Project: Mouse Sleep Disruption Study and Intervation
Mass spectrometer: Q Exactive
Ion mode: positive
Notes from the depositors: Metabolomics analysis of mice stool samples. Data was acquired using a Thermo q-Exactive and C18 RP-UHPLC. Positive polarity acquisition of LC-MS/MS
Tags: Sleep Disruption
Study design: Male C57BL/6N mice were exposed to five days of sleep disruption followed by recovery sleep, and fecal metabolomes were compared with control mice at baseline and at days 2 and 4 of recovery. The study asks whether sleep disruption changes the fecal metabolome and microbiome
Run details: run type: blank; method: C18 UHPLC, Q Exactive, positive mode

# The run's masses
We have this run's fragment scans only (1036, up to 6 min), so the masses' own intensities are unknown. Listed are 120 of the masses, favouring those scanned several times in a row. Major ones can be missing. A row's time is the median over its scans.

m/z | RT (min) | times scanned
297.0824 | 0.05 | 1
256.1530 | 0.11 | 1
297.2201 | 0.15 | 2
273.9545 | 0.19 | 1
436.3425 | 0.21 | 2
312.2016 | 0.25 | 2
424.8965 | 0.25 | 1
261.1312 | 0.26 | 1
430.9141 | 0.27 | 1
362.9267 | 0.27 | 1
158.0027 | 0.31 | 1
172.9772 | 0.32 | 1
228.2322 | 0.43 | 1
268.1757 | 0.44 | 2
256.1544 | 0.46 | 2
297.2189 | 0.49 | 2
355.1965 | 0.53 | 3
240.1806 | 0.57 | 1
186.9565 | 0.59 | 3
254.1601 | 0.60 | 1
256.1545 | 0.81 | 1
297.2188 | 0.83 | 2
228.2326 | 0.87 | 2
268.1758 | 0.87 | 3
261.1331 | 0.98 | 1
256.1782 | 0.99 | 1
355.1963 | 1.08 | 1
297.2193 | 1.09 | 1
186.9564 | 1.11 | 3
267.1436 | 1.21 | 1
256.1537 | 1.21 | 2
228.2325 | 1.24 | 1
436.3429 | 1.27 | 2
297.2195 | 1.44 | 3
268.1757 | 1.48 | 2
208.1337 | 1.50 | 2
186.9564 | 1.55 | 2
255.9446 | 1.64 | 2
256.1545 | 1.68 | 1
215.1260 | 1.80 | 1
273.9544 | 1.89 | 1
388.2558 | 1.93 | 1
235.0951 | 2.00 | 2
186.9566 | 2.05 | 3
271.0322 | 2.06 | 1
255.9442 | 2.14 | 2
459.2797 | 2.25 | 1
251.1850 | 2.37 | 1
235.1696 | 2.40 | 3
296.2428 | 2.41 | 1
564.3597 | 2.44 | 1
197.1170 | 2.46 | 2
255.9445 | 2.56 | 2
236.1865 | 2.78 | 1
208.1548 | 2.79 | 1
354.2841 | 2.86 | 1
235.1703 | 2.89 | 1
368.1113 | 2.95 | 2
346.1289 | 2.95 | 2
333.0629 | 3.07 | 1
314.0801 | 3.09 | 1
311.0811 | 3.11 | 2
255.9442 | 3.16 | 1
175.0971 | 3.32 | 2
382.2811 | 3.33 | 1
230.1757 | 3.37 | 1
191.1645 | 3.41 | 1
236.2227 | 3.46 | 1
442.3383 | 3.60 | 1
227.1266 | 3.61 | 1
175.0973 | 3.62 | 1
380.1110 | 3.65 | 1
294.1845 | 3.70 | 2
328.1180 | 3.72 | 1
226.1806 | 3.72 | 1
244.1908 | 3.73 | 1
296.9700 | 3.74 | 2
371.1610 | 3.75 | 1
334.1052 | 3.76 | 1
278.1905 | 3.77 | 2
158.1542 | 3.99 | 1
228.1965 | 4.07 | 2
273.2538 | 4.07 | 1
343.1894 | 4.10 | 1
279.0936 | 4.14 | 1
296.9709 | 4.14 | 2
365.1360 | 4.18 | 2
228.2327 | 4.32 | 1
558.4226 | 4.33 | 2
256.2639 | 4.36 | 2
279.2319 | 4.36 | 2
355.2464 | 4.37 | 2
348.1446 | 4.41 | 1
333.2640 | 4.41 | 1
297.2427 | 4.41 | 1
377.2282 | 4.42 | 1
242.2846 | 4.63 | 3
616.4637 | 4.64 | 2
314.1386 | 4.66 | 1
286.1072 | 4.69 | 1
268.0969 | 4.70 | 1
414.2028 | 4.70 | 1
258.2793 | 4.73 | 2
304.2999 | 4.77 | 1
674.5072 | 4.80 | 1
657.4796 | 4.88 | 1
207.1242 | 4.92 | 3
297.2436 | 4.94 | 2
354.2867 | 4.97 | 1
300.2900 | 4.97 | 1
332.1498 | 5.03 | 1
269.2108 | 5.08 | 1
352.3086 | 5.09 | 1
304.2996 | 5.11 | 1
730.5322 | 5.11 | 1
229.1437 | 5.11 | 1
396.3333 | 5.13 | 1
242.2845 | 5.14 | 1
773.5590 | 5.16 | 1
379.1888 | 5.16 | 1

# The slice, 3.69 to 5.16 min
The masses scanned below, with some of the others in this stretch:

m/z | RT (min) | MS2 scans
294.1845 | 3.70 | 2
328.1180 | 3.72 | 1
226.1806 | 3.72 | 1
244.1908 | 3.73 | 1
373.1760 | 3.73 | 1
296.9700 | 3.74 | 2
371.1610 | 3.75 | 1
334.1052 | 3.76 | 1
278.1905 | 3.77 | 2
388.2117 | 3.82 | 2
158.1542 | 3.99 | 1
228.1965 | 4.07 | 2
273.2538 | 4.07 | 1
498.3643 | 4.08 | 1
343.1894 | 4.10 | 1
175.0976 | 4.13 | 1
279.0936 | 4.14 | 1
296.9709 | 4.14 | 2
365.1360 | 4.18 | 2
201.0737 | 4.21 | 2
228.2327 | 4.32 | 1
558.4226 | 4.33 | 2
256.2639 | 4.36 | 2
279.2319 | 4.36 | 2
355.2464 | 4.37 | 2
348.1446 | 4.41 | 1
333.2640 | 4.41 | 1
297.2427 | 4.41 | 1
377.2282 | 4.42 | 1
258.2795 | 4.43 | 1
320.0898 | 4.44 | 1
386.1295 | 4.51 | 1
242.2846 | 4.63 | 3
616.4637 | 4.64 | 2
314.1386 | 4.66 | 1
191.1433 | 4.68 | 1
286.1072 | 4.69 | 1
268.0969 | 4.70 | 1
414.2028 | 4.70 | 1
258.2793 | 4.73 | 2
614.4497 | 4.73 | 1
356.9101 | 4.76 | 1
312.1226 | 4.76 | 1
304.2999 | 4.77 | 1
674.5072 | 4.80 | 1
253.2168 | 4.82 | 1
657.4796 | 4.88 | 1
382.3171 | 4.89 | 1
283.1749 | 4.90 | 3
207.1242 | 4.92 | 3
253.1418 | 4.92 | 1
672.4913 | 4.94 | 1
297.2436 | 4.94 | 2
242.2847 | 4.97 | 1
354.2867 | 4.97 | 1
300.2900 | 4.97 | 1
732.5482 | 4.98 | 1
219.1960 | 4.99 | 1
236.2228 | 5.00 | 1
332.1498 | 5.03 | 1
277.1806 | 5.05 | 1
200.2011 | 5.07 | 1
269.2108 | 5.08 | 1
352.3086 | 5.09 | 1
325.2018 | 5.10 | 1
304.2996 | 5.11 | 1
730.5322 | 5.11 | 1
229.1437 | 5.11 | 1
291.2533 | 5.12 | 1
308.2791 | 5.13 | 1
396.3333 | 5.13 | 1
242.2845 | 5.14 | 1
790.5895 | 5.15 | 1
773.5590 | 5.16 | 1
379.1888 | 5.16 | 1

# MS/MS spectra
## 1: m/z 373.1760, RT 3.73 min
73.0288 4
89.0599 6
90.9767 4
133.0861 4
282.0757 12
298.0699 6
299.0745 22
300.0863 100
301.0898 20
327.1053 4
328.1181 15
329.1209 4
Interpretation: Mass differences fit C2H7N to 328.1181. Low-mass fragments fit 89.0599 C4H9O2+. Ranked ion formulas (unconfirmed): C20H25N2O5+ 0.46. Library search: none.

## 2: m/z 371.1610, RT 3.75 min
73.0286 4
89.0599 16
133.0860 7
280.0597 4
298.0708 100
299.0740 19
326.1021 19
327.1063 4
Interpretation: Likely formula C20H19NO5 ([M+NH4]+, ion C20H23N2O5+). (p = 0.76).
Peak assignments: 326.1021 = C18H16NO5+; 298.0708 = C16H12NO5+

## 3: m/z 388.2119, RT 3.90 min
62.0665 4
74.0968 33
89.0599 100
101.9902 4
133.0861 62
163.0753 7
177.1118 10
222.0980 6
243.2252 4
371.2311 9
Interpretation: Best ion formula, uncertain: C22H30NO5+. (p = 0.64).
Peak assignments: 163.0753 = C10H11O2+; 74.0968 = C4H12N+

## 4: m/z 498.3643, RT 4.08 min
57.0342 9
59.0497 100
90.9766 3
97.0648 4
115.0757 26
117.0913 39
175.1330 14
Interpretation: Likely formula C24H48O9 ([M+NH4]+, ion C24H52NO9+). (p = 0.88). Likely class: Organooxygen compounds.
Peak assignments: 175.1330 = C9H19O3+; 117.0913 = C6H13O2+; 115.0757 = C6H11O2+; 97.0648 = C6H9O+; 59.0497 = C3H7O+; 57.0342 = C3H5O+

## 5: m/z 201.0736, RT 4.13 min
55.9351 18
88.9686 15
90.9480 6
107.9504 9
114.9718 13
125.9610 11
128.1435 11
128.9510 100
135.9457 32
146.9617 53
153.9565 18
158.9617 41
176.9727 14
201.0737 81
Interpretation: Reads as inorganic or metal-containing ion. (p = 0.80)

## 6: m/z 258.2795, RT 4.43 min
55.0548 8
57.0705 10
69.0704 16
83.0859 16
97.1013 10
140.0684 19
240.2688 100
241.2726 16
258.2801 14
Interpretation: Likely formula C16H35NO ([M+H]+, ion C16H36NO+). (p = 0.97).
Peak assignments: 258.2801 = precursor; 240.2688 = C16H34N+; 97.1013 = C7H13+; 83.0859 = C6H11+; 69.0704 = C5H9+; 57.0705 = C4H9+; 55.0548 = C4H7+
Possible structures for C16H35NO [M+H]+ (probability): 22% 1-aminohexadecan-2-ol, CCCCCCCCCCCCCCC(O)CN; 3% CCCCCCCCCCCCC(O)CCCN (in silico); 75% something else

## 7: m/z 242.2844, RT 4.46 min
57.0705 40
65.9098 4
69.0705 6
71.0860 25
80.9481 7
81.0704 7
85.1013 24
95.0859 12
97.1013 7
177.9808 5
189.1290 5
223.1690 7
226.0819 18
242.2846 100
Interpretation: Ion formula C16H36N+; adduct and structure open. (p = 1.00). Likely class: Organonitrogen compounds.
Peak assignments: 242.2846 = precursor; 97.1013 = C7H13+; 85.1013 = C6H13+; 71.0860 = C5H11+; 69.0705 = C5H9+; 57.0705 = C4H9+

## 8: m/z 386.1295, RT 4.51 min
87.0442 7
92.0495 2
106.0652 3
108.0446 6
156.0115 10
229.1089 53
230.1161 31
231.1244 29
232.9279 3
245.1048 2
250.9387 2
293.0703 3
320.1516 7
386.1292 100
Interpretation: Level 3: related to the [M+H]+ ion of Sulfapyrazole, Cc1cc(NS(=O)(=O)c2ccc(N)cc2)n(-c2ccccc2)n1, with +C2H3NO (+57.0215 Da). So [M+H]+ of C18H19N5O3S. The link is tentative.
Peak assignments: 386.1292 = precursor; 293.0703 = C12H13N4O3S+; 231.1244 = C12H15N4O+; 230.1161 = C12H14N4O+•; 229.1089 = C12H13N4O+; 156.0115 = C6H6NO2S+; 108.0446 = C6H6NO+; 106.0652 = C7H8N+; 92.0495 = C6H6N+

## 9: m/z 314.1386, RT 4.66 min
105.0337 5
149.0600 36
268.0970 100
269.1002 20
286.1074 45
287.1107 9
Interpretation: Best structure, with high confidence: Coumarin 314, CCOC(=O)c1cc2cc3c4c(c2oc1=O)CCCN4CCC3 (C18H19NO4, [M+H]+). (p = 0.95). Likely class: Coumarins and derivatives.
Peak assignments: 286.1074 = C16H16NO4+; 268.0970 = C16H14NO3+; 149.0600 = C9H9O2+; 105.0337 = C7H5O+
Possible structures for C18H19NO4 [M+H]+ (probability): 95% Coumarin 314, CCOC(=O)c1cc2cc3c4c(c2oc1=O)CCCN4CCC3; 5% something else

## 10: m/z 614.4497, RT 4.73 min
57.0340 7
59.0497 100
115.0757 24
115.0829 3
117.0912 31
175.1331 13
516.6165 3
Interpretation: Likely formula C30H60O11 ([M+NH4]+, ion C30H64NO11+). (p = 0.96). Likely class: Organooxygen compounds.
Peak assignments: 175.1331 = C9H19O3+; 117.0912 = C6H13O2+; 115.0757 = C6H11O2+; 59.0497 = C3H7O+; 57.0340 = C3H5O+
Possible structures for C30H60O11 [M+NH4]+ (probability): 16% CC(O)COC(C)COC(C)COC(C)COC(C)COC(C)COC(C)COC(C)COC(C)COCC1CO1 (in silico); 6% CC(CO)OCC(C)OCC(C)OCC(C)OCC(C)OCC(C)OCC(C)OCC(C)OCC(C)OCC1CO1 (in silico); 78% something else

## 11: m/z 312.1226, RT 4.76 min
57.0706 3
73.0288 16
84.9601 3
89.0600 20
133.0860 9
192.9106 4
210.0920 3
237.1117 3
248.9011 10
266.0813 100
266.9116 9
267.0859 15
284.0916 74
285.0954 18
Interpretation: Likely formula C18H17NO4 ([M+H]+, ion C18H18NO4+). (p = 0.94).
Peak assignments: 284.0916 = C16H14NO4+; 266.0813 = C16H12NO3+; 73.0288 = C3H5O2+

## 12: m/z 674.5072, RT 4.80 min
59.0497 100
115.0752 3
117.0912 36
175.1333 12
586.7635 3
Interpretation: Best structure, with high confidence: PPG (11), CC(O)COC(C)COC(C)COC(C)COC(C)COC(C)COC(C)COC(C)COC(C)COC(C)COC(C)CO (C33H68O12, [M+NH4]+). (p = 0.93). Likely class: Organooxygen compounds.
Peak assignments: 175.1333 = C9H19O3+; 117.0912 = C6H13O2+; 59.0497 = C3H7O+
Possible structures for C33H68O12 [M+NH4]+ (probability): 93% PPG (11), CC(O)COC(C)COC(C)COC(C)COC(C)COC(C)COC(C)COC(C)COC(C)COC(C)COC(C)CO; 7% something else

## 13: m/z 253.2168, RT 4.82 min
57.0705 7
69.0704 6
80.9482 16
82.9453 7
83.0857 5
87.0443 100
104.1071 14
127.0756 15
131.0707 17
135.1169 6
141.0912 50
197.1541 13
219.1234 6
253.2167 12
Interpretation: Ion formula C16H29O2+; adduct and structure open. (p = 0.94).
Peak assignments: 253.2167 = precursor; 197.1541 = C12H21O2+; 141.0912 = C8H13O2+; 135.1169 = C10H15+; 127.0756 = C7H11O2+; 87.0443 = C4H7O2+; 83.0857 = C6H11+; 69.0704 = C5H9+; 57.0705 = C4H9+

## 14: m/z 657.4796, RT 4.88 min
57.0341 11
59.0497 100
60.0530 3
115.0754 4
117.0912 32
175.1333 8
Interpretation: Comes out with scan 12, and the two masses fit one molecule, C33H68O12, as [M+NH4]+ there and [M+H]+ here. Best structure, with high confidence: PPG (11), CC(O)COC(C)COC(C)COC(C)COC(C)COC(C)COC(C)COC(C)COC(C)COC(C)COC(C)CO (C33H68O12, [M+H]+). (p = 0.93). Likely class: Organooxygen compounds.
Peak assignments: 175.1333 = C9H19O3+; 117.0912 = C6H13O2+; 115.0754 = C6H11O2+; 59.0497 = C3H7O+; 57.0341 = C3H5O+
Possible structures for C33H68O12 [M+H]+ (probability): 93% PPG (11), CC(O)COC(C)COC(C)COC(C)COC(C)COC(C)COC(C)COC(C)COC(C)COC(C)COC(C)CO; 7% something else

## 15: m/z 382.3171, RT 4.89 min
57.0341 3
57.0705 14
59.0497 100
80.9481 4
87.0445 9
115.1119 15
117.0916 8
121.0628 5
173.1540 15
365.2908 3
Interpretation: Likely formula C19H40O6 ([M+NH4]+, ion C19H44NO6+). (p = 0.97). Likely class: Organooxygen compounds.
Peak assignments: 173.1540 = C10H21O2+; 117.0916 = C6H13O2+; 115.1119 = C7H15O+; 87.0445 = C4H7O2+; 59.0497 = C3H7O+; 57.0705 = C4H9+
Possible structures for C19H40O6 [M+NH4]+ (probability): 21% 5,8,11,14-tetramethyl-4,7,10,13,16-pentaoxaicosan-2-ol, CCCCOCC(C)OCC(C)OCC(C)OCC(C)OCC(C)O; 10% CCCCOC(C)COC(C)COC(C)COC(C)COC(C)CO; 6% CC(C)COC(C)COC(C)COC(C)COC(C)COC(C)CO; 63% something else

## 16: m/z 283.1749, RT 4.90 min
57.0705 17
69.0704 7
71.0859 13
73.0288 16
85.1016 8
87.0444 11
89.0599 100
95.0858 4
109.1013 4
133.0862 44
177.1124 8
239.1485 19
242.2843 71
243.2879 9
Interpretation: Ion formula C12H27O7+; adduct and structure open. (p = 1.00). Likely class: Organooxygen compounds. May be an in-source fragment.
Peak assignments: 239.1485 = C10H23O6+; 177.1124 = C8H17O4+; 133.0862 = C6H13O3+; 95.0858 = C7H11+; 89.0599 = C4H9O2+; 87.0444 = C4H7O2+; 85.1016 = C6H13+; 73.0288 = C3H5O2+; 71.0859 = C5H11+; 69.0704 = C5H9+; 57.0705 = C4H9+

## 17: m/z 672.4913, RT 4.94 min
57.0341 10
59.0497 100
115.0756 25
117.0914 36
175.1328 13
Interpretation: Likely formula C33H66O12 ([M+NH4]+, ion C33H70NO12+). (p = 0.97). Likely class: Organooxygen compounds.
Peak assignments: 175.1328 = C9H19O3+; 117.0914 = C6H13O2+; 115.0756 = C6H11O2+; 59.0497 = C3H7O+; 57.0341 = C3H5O+
Possible structures for C33H66O12 [M+NH4]+ (probability): 8% CC(O)COC(C)COC(C)COC(C)COC(C)COC(C)COC(C)COC(C)COC(C)COC(C)COCC1CO1 (in silico); 3% CC(CO)OCC(C)OCC(C)OCC(C)OCC(C)OCC(C)OCC(C)OCC(C)OCC(C)OCC(C)OCC1CO1 (in silico); 89% something else

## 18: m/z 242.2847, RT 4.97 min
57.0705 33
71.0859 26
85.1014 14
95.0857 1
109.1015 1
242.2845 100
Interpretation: Ion formula C16H36N+; adduct and structure open. (p = 1.00). Likely class: Organonitrogen compounds.
Peak assignments: 242.2845 = precursor; 85.1014 = C6H13+; 71.0859 = C5H11+; 57.0705 = C4H9+

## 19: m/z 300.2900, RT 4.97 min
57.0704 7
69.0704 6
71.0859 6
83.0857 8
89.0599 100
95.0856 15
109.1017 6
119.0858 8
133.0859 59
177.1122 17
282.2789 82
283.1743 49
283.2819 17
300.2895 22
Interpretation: Ion formula C18H38NO2+; adduct and structure open. (p = 1.00).
Peak assignments: 300.2895 = precursor; 282.2789 = C18H36NO+; 119.0858 = C9H11+; 109.1017 = C8H13+; 95.0856 = C7H11+; 83.0857 = C6H11+; 71.0859 = C5H11+; 69.0704 = C5H9+; 57.0704 = C4H9+
Possible structures for C18H37NO2 [M+H]+ (probability): 7% 3-dehydro-sphinganine, CCCCCCCCCCCCCCCC(=O)C(N)CO; 6% 11-hydroxyoctadecanamide, CCCCCCCC(O)CCCCCCCCCC(N)=O; 3% 12-hydroxyoctadecanamide, CCCCCCC(O)CCCCCCCCCCC(N)=O; 84% something else

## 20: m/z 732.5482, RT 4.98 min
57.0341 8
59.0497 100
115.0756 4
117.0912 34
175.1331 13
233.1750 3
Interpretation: Best structure, with high confidence: PPG (12), CC(O)COC(C)COC(C)COC(C)COC(C)COC(C)COC(C)COC(C)COC(C)COC(C)COC(C)COC(C)CO (C36H74O13, [M+NH4]+). (p = 0.95). Likely class: Organooxygen compounds.
Peak assignments: 175.1331 = C9H19O3+; 117.0912 = C6H13O2+; 59.0497 = C3H7O+; 57.0341 = C3H5O+
Possible structures for C36H74O13 [M+NH4]+ (probability): 95% PPG (12), CC(O)COC(C)COC(C)COC(C)COC(C)COC(C)COC(C)COC(C)COC(C)COC(C)COC(C)COC(C)CO; 5% something else

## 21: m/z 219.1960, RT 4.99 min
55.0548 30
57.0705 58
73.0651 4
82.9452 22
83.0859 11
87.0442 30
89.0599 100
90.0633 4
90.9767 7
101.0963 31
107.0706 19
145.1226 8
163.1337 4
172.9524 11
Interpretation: Ion formula C12H27O3+; adduct and structure open. (p = 1.00). Likely class: Organooxygen compounds.
Peak assignments: 163.1337 = C8H19O3+; 145.1226 = C8H17O2+; 107.0706 = C4H11O3+; 101.0963 = C6H13O+; 87.0442 = C4H7O2+; 83.0859 = C6H11+; 57.0705 = C4H9+; 55.0548 = C4H7+

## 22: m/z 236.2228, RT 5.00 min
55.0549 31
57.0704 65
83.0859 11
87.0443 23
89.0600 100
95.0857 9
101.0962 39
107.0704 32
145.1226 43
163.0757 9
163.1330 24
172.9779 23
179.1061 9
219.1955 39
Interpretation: Likely 1-[2-(2-butoxyethoxy)ethoxy]butane, CCCCOCCOCCOCCCC (C12H26O3, [M+NH4]+). (p = 0.74). Likely class: Organooxygen compounds.
Peak assignments: 219.1955 = C12H27O3+; 163.1330 = C8H19O3+; 107.0704 = C4H11O3+; 101.0962 = C6H13O+; 95.0857 = C7H11+; 87.0443 = C4H7O2+; 83.0859 = C6H11+; 57.0704 = C4H9+; 55.0549 = C4H7+
Possible structures for C12H26O3 [M+NH4]+ (probability): 74% 1-[2-(2-butoxyethoxy)ethoxy]butane, CCCCOCCOCCOCCCC; 26% something else

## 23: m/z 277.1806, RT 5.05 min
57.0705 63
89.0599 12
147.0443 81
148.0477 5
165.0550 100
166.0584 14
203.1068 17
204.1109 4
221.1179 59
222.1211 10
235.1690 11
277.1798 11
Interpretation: Ion formula C17H25O3+; adduct and structure open. (p = 1.00).
Peak assignments: 277.1798 = precursor; 235.1690 = C15H23O2+; 221.1179 = C13H17O3+; 203.1068 = C13H15O2+; 165.0550 = C9H9O3+; 147.0443 = C9H7O2+; 57.0705 = C4H9+

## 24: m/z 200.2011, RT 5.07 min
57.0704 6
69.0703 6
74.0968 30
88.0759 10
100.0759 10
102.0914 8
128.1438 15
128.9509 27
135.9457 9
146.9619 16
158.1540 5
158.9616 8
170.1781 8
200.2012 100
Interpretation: Likely formula C12H25NO ([M+H]+, ion C12H26NO+). (p = 0.91).
Peak assignments: 200.2012 = precursor; 158.1540 = C9H20NO+; 128.1438 = C8H18N+; 102.0914 = C5H12NO+; 100.0759 = C5H10NO+; 88.0759 = C4H10NO+; 74.0968 = C4H12N+; 69.0703 = C5H9+; 57.0704 = C4H9+

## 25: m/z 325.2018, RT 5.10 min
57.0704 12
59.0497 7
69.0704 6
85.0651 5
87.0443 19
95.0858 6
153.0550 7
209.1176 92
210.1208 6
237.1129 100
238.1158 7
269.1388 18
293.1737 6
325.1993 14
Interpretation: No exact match. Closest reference: pranolium, CC(C)[N+](C)(C)CC(O)COc1cccc2ccccc12 ([M+Na]+ 311.1856), shifted by +14.0157 (+CH2). That gives C19H28NNaO2+. The link is tentative.
Peak assignments: 325.1993 = precursor; 269.1388 = C15H20NNaO2+•; 237.1129 = C14H16NNaO+•; 209.1176 = C13H16NNa+•; 57.0704 = C4H9+

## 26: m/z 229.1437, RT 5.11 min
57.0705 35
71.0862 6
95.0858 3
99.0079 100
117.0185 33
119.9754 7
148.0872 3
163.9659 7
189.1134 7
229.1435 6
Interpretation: Likely formula C12H20O4 ([M+H]+, ion C12H21O4+). (p = 0.96). Likely class: Fatty Acyls.
Peak assignments: 229.1435 = precursor; 189.1134 = C9H17O4+; 117.0185 = C4H5O4+; 99.0079 = C4H3O3+; 71.0862 = C5H11+; 57.0705 = C4H9+

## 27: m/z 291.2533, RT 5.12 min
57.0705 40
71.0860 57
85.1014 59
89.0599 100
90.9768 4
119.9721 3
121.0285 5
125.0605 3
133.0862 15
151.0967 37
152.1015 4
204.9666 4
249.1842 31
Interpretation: [M+H]+ of C16H34O4; probably 2-[2-(2-decoxyethoxy)ethoxy]ethanol, CCCCCCCCCCOCCOCCOCCO or a near isomer. (p = 0.71). Likely class: Organooxygen compounds.
Peak assignments: 151.0967 = C6H15O4+; 85.1014 = C6H13+; 71.0860 = C5H11+; 57.0705 = C4H9+

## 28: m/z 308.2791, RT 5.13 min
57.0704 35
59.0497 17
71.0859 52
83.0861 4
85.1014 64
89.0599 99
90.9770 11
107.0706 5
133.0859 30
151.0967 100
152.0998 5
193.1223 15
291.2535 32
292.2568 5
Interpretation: Comes out with scan 27, and the two masses fit one molecule, C16H34O4, as [M+H]+ there and [M+NH4]+ here. That would make the ion C16H38NO4+.
Peak assignments: 291.2535 = C16H35O4+; 151.0967 = C6H15O4+; 107.0706 = C4H11O3+; 85.1014 = C6H13+; 83.0861 = C6H11+; 71.0859 = C5H11+; 59.0497 = C3H7O+; 57.0704 = C4H9+
Possible structures for C16H34O4 [M+NH4]+ (probability): 49% 2-[2-(2-decoxyethoxy)ethoxy]ethanol, CCCCCCCCCCOCCOCCOCCO; 14% 2-[2-[2-(8-methylnonoxy)ethoxy]ethoxy]ethanol, CC(C)CCCCCCCOCCOCCOCCO; 6% 2-[2-[2-(3-methylnonoxy)ethoxy]ethoxy]ethanol, CCCCCCC(C)CCOCCOCCOCCO; 4% 2-[2-[2-(7-methylnonoxy)ethoxy]ethoxy]ethanol, CCC(C)CCCCCCOCCOCCOCCO; 27% something else

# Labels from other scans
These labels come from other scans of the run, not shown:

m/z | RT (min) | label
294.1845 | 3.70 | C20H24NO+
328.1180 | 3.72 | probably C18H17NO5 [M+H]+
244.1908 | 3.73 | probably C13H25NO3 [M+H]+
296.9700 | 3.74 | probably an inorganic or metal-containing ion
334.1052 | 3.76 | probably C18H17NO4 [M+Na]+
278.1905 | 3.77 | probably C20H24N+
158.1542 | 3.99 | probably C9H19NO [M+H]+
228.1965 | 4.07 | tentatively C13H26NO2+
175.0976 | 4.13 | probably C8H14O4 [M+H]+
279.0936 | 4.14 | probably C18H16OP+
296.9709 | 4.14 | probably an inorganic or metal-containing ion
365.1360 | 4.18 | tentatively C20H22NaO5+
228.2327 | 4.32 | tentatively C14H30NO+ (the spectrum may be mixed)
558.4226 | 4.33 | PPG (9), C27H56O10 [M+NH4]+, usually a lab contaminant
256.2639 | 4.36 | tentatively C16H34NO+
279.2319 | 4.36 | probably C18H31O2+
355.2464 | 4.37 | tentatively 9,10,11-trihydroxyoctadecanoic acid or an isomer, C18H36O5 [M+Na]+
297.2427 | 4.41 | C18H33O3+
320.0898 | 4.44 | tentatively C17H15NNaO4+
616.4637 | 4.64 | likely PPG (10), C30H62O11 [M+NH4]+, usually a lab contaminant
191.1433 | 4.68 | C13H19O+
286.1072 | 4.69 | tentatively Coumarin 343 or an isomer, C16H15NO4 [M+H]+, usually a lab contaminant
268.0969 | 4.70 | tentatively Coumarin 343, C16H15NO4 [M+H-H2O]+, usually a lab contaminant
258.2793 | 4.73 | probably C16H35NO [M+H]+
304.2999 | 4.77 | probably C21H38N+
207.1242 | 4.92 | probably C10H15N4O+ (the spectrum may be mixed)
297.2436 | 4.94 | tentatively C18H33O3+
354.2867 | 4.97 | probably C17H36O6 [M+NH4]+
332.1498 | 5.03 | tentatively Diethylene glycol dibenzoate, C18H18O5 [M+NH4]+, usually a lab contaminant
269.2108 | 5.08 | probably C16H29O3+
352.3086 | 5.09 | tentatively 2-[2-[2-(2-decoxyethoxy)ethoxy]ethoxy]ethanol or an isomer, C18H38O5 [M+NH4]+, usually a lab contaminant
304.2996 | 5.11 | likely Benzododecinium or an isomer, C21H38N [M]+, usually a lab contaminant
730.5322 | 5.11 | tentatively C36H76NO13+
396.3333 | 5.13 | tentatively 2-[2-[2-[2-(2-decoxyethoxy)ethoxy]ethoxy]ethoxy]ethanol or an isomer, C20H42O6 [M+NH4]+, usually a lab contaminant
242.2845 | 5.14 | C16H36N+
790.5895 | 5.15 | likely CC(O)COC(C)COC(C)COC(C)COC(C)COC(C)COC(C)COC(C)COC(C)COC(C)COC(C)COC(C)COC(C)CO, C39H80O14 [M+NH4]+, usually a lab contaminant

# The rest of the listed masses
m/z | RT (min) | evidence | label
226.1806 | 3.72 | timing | probably [M+H-H2O]+ of the molecule that gives 244.1908 (C13H25NO3)
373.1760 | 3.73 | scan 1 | unlabelled
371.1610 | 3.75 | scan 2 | probably C20H19NO5 [M+NH4]+
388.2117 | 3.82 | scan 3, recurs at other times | tentatively C22H30NO5+ (perhaps background, or a peak's tail)
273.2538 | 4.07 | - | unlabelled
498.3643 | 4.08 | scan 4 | probably C24H48O9 [M+NH4]+
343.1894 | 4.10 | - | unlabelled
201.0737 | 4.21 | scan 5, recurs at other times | probably an inorganic or metal-containing ion (perhaps background, or a peak's tail)
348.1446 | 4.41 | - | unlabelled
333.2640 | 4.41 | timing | probably [M+H]+ of the molecule that gives 355.2464 (tentatively 9,10,11-trihydroxyoctadecanoic acid or an isomer)
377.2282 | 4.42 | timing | probably [M+2Na-H]+ of the molecule that gives 355.2464 (tentatively 9,10,11-trihydroxyoctadecanoic acid or an isomer)
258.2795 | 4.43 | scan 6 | probably C16H35NO [M+H]+
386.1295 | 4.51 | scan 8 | probably C18H19N5O3S [M+H]+
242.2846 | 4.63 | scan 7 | C16H36N+
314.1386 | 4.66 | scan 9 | Coumarin 314, C18H19NO4 [M+H]+, usually a lab contaminant
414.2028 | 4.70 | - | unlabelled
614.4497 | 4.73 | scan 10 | probably C30H60O11 [M+NH4]+
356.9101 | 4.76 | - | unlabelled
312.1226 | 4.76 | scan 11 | probably C18H17NO4 [M+H]+
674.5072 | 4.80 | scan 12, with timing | probably [M+NH4]+ of the molecule that gives 657.4796 (PPG (11)), usually a lab contaminant
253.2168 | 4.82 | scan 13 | C16H29O2+
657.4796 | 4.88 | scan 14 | PPG (11), C33H68O12 [M+H]+, usually a lab contaminant
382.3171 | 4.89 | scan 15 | probably C19H40O6 [M+NH4]+
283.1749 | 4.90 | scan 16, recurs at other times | C12H27O7+ (perhaps background, or a peak's tail)
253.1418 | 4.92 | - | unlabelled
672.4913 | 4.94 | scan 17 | probably C33H66O12 [M+NH4]+
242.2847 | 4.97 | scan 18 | C16H36N+
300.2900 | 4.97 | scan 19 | C18H38NO2+
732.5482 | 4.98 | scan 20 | PPG (12), C36H74O13 [M+NH4]+, usually a lab contaminant
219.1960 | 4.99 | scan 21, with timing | probably [M+H]+ of the molecule that gives 236.2228 (likely 1-[2-(2-butoxyethoxy)ethoxy]butane), usually a lab contaminant
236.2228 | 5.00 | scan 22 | likely 1-[2-(2-butoxyethoxy)ethoxy]butane, C12H26O3 [M+NH4]+, usually a lab contaminant
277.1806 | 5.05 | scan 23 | C17H25O3+
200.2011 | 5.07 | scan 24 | probably C12H25NO [M+H]+
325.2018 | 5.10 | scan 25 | C19H28NNaO2+
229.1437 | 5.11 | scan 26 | probably C12H20O4 [M+H]+
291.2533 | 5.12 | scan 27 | likely 2-[2-(2-decoxyethoxy)ethoxy]ethanol or an isomer, C16H34O4 [M+H]+, usually a lab contaminant
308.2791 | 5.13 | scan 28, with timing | probably [M+NH4]+ of the molecule that gives 291.2533 (likely 2-[2-(2-decoxyethoxy)ethoxy]ethanol or an isomer), usually a lab contaminant
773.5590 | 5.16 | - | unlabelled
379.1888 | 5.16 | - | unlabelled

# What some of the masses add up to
- At 3.73 min, 2 masses probably come from one molecule, C13H25NO3: 244.1908 [M+H]+ and 226.1806 [M+H-H2O]+.
- At 4.37 min, 3 masses probably come from one molecule, tentatively 9,10,11-trihydroxyoctadecanoic acid or an isomer (C18H36O5): 355.2464 [M+Na]+, 333.2640 [M+H]+ and 377.2282 [M+2Na-H]+.
- At 4.88 min, 2 masses probably come from one molecule, PPG (11) (C33H68O12), usually a lab contaminant: 657.4796 [M+H]+ and 674.5072 [M+NH4]+.
- At 5.00 min, 2 masses probably come from one molecule, likely 1-[2-(2-butoxyethoxy)ethoxy]butane (C12H26O3), usually a lab contaminant: 236.2228 [M+NH4]+ and 219.1960 [M+H]+.
- At 5.12 min, 2 masses probably come from one molecule, likely 2-[2-(2-decoxyethoxy)ethoxy]ethanol or an isomer (C16H34O4), usually a lab contaminant: 291.2533 [M+H]+ and 308.2791 [M+NH4]+.